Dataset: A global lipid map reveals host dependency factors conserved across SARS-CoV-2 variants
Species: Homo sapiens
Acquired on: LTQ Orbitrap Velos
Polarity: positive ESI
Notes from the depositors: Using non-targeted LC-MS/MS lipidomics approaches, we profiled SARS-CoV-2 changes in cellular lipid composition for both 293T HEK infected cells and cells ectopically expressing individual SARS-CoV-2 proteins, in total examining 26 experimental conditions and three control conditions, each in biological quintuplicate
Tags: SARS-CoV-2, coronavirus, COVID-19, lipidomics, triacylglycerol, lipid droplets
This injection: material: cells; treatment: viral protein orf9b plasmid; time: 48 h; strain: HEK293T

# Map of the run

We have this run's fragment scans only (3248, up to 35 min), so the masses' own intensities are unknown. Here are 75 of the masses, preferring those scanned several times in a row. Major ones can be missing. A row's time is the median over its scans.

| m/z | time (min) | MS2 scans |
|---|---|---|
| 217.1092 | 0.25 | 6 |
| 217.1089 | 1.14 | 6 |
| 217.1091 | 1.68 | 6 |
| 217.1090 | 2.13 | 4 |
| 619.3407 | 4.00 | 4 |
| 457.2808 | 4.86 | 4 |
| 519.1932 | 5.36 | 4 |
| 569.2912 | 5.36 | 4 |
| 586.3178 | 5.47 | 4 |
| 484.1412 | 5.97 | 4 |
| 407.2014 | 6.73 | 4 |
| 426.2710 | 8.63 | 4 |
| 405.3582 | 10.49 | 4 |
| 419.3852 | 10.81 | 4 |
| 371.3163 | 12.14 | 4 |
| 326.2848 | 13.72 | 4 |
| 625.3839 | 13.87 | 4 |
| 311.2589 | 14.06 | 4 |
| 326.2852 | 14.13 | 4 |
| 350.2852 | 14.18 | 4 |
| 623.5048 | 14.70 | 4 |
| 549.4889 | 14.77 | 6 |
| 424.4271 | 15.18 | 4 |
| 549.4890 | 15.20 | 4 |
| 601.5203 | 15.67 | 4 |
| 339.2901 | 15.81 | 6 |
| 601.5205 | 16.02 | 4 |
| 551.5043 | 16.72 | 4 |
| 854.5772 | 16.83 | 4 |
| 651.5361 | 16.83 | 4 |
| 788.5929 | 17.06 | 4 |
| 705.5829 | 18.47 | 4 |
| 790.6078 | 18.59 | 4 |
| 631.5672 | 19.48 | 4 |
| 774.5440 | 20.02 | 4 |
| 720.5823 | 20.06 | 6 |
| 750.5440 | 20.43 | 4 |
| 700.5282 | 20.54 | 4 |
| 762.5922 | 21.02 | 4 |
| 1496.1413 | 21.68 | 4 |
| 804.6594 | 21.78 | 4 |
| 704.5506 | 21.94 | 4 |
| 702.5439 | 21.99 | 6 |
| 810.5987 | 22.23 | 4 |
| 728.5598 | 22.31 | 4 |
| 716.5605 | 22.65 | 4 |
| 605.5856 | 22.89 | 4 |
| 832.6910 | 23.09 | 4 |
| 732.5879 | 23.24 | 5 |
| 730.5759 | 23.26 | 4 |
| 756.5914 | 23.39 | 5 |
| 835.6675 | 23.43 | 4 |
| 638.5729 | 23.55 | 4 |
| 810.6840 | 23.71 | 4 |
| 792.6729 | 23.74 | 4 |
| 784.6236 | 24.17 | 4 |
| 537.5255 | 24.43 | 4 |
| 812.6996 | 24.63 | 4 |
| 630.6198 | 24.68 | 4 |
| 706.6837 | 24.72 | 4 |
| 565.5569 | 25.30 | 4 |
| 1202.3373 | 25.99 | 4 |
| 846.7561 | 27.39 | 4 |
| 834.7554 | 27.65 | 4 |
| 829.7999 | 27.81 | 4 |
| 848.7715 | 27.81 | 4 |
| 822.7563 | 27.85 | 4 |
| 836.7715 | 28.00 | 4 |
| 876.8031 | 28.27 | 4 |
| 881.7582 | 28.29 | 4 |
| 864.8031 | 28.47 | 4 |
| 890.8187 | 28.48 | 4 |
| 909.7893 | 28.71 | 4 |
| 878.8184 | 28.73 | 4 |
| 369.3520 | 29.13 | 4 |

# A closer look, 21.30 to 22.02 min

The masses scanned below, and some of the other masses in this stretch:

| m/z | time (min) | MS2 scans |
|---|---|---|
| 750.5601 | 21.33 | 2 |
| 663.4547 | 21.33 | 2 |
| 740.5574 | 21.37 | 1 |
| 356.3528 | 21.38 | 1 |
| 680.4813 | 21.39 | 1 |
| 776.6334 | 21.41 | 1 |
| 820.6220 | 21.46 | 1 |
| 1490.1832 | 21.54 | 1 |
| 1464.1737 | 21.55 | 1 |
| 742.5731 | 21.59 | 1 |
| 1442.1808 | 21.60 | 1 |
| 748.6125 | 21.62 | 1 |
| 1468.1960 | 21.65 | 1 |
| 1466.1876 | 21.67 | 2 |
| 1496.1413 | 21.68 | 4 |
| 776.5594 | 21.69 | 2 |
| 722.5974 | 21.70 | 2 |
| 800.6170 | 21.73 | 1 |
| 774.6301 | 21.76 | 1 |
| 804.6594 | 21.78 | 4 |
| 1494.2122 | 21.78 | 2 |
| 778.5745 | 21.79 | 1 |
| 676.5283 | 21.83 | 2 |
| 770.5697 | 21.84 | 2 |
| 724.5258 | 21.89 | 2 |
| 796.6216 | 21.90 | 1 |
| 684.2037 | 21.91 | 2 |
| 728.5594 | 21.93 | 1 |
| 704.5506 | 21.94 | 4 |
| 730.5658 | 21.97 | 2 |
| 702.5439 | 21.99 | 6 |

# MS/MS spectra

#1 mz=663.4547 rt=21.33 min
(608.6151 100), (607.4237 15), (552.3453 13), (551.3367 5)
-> Ion formula C42H64O4P+; adduct and structure open. This scan alone may not settle the call. Much of the strong signal is not assigned to this ion.

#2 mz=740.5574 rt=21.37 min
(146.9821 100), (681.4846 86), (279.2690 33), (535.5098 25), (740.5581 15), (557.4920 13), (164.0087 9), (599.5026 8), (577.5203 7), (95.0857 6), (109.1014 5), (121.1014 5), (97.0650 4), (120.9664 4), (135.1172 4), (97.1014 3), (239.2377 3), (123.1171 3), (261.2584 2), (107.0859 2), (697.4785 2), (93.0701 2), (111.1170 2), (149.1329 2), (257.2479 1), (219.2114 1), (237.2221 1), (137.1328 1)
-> C40H80NNaO7P+; most likely C40H80NO7P as [M+Na]+. No structure assigned. Estimated probability 0.88. Likely class: Glycerophospholipids.
Fragment ions:
  95.0857 C7H11+
  97.0650 C6H9O+
  109.1014 C8H13+
  121.1014 C9H13+
  146.9821 C2H5NaO4P+
  164.0087 C2H8NNaO4P+
  279.2690 C19H35O+
  535.5098 C35H67O3+
  557.4920 C35H66NaO3+ (C5H14NO4P lost)
  577.5203 C37H69O4+
  681.4846 C37H71NaO7P+ (C3H9N lost)
  740.5581 C40H80NNaO7P+ precursor

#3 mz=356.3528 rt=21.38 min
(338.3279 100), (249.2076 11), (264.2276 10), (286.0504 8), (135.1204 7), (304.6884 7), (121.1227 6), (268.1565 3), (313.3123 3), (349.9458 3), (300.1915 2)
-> Ion formula C22H46NO2+; adduct and structure open. Much of the strong signal is not assigned to this ion.

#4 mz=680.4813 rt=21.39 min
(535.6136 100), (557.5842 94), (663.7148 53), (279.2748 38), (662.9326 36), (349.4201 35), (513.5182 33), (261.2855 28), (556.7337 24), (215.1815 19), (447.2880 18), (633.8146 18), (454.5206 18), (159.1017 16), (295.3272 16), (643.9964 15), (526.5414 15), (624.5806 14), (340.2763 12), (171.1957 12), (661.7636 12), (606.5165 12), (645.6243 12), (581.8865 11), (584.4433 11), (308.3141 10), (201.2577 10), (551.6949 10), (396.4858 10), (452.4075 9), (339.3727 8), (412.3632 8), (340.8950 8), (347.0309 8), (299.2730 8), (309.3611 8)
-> Tentative composition C42H67NO4P+. This ion alone may not settle the call. Much of the strong signal is not assigned to this ion.

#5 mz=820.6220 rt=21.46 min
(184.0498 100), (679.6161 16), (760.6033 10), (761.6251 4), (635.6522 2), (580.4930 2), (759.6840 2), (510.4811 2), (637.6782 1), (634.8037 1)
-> Tentative composition C48H87NO7P+. This scan alone may not settle the call. Estimated probability 0.72.
Fragment ions:
  679.6161 C43H84O3P+ (C5H3NO4 lost)
  760.6033 C46H83NO5P+ (C2H4O2 lost)

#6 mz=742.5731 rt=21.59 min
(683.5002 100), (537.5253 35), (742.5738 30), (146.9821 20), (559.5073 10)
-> C40H82NNaO7P+; most likely C40H82NO7P as [M+Na]+. No structure assigned. Estimated probability 0.95. Likely class: Glycerophospholipids.
Fragment ions:
  146.9821 C2H5NaO4P+
  537.5253 C35H69O3+
  559.5073 C35H68NaO3+ (C5H14NO4P lost)
  683.5002 C37H73NaO7P+ (C3H9N lost)
  742.5738 C40H82NNaO7P+ precursor

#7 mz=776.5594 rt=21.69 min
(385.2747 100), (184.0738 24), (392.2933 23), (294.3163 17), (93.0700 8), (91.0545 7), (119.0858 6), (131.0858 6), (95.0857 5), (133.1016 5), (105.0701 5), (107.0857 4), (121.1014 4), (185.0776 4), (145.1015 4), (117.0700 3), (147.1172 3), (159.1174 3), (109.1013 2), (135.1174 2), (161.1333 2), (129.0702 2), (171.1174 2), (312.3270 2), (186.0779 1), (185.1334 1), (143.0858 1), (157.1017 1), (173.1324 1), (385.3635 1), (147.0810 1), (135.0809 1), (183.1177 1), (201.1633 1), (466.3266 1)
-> Ion formula C45H79NO7P+; adduct and structure open. Estimated probability 1.00. Likely class: Glycerophospholipids.
Fragment ions:
  91.0545 C7H7+
  93.0700 C7H9+
  95.0857 C7H11+
  105.0701 C8H9+
  107.0857 C8H11+
  119.0858 C9H11+
  121.1014 C9H13+
  131.0858 C10H11+
  133.1016 C10H13+
  145.1015 C11H13+
  184.0738 C5H15NO4P+
  294.3163 C20H40N+
  385.2747 C25H37O3+
  392.2933 C20H43NO4P+

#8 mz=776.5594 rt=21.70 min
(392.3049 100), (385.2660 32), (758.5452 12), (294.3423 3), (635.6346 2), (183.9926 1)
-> Tentative composition C45H79NO7P+. This scan alone may not settle the call. Estimated probability 0.76.

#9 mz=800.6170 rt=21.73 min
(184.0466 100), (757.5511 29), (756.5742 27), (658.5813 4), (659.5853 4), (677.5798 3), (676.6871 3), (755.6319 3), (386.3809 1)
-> Tentative composition C45H87NO8P+.

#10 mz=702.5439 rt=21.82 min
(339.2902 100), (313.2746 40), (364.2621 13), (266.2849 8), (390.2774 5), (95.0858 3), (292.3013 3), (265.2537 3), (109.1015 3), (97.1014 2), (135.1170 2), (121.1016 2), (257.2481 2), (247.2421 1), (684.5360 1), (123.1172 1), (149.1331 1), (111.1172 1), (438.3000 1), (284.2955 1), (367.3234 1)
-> C39H77NO7P+; most likely C39H76NO7P as [M+H]+. No structure assigned. Estimated probability 0.97. Likely class: Glycerophospholipids.
Fragment ions:
  266.2849 C18H36N+
  313.2746 C19H37O3+
  339.2902 C21H39O3+
  364.2621 C18H39NO4P+
  390.2774 C20H41NO4P+

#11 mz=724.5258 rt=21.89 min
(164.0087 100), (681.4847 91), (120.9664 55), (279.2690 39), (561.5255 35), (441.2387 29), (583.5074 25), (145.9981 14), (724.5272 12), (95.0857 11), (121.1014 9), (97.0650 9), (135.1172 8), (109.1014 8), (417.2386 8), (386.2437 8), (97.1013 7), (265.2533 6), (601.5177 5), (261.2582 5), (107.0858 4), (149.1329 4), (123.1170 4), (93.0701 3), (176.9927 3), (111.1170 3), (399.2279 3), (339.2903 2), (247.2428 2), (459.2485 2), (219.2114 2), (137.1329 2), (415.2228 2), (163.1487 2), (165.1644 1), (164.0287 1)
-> C39H76NNaO7P+; most likely C39H76NO7P as [M+Na]+. No structure assigned. Estimated probability 0.95. Likely class: Glycerophospholipids.
Fragment ions:
  95.0857 C7H11+
  97.0650 C6H9O+
  97.1013 C7H13+
  107.0858 C8H11+
  109.1014 C8H13+
  121.1014 C9H13+
  135.1172 C10H15+
  145.9981 C2H6NNaO3P+
  149.1329 C11H17+
  164.0087 C2H8NNaO4P+
  261.2582 C19H33+
  265.2533 C18H33O+
  279.2690 C19H35O+
  386.2437 C18H38NNaO4P+
  417.2386 C19H39NaO6P+
  441.2387 C21H39NaO6P+
  561.5255 C37H69O3+ (C2H7NNaO4P lost)
  583.5074 C37H68NaO3+ (C2H8NO4P lost)
  601.5177 C37H70NaO4+ (C2H6NO3P lost)
  681.4847 C37H71NaO7P+ (C2H5N lost)
  724.5272 C39H76NNaO7P+ precursor

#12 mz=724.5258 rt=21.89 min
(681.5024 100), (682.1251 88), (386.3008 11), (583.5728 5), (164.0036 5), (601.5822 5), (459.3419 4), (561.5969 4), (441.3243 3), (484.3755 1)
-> Ion formula C39H76NNaO7P+; adduct and structure open. This scan alone may not settle the call.

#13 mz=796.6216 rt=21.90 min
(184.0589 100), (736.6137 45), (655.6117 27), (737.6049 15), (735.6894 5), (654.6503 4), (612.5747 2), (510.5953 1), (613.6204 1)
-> Tentative composition C46H87NO7P+. This scan alone may not settle the call.

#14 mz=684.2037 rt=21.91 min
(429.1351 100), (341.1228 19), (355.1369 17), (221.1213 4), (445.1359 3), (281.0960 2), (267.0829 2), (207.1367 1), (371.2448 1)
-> Reads as siloxane background ion. This scan alone may not settle the call. Estimated probability 0.93.

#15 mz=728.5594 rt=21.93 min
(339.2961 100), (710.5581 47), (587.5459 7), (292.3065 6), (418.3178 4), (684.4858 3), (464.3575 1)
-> Ion formula C41H79NO7P+; adduct and structure open. Much of the strong signal is not assigned to this ion.

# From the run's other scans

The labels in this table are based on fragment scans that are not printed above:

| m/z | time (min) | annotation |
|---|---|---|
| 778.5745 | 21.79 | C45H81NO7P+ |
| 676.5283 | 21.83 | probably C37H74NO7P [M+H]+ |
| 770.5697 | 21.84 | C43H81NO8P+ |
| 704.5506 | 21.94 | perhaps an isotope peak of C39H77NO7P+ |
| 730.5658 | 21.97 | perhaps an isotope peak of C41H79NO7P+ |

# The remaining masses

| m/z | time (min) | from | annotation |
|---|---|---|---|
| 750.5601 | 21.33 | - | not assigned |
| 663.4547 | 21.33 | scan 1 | probably C42H64O4P+ (the spectrum may be mixed) |
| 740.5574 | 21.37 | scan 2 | probably C40H80NO7P [M+Na]+ |
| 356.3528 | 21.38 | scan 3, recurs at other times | probably C22H46NO2+ (the spectrum may be mixed) (perhaps background, or a peak's tail) |
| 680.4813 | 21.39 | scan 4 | tentatively C42H67NO4P+ (the spectrum may be mixed) |
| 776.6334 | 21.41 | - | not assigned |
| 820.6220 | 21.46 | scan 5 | tentatively C48H87NO7P+ |
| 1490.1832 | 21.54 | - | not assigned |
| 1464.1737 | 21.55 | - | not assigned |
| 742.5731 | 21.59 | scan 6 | probably C40H82NO7P [M+Na]+ |
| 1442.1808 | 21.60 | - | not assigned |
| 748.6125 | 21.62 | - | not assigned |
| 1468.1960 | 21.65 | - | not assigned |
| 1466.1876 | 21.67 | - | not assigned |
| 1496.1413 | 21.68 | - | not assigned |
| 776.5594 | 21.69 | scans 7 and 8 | C45H79NO7P+ |
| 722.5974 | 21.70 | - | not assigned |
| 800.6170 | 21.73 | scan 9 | tentatively C45H87NO8P+ |
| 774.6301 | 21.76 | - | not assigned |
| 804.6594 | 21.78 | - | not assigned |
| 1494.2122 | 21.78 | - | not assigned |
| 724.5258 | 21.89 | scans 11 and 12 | probably C39H76NO7P [M+Na]+ |
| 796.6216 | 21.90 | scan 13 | tentatively C46H87NO7P+ |
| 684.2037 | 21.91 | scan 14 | probably a siloxane background ion |
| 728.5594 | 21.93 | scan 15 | probably C41H79NO7P+ (the spectrum may be mixed) |
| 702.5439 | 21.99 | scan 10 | probably C39H76NO7P [M+H]+ |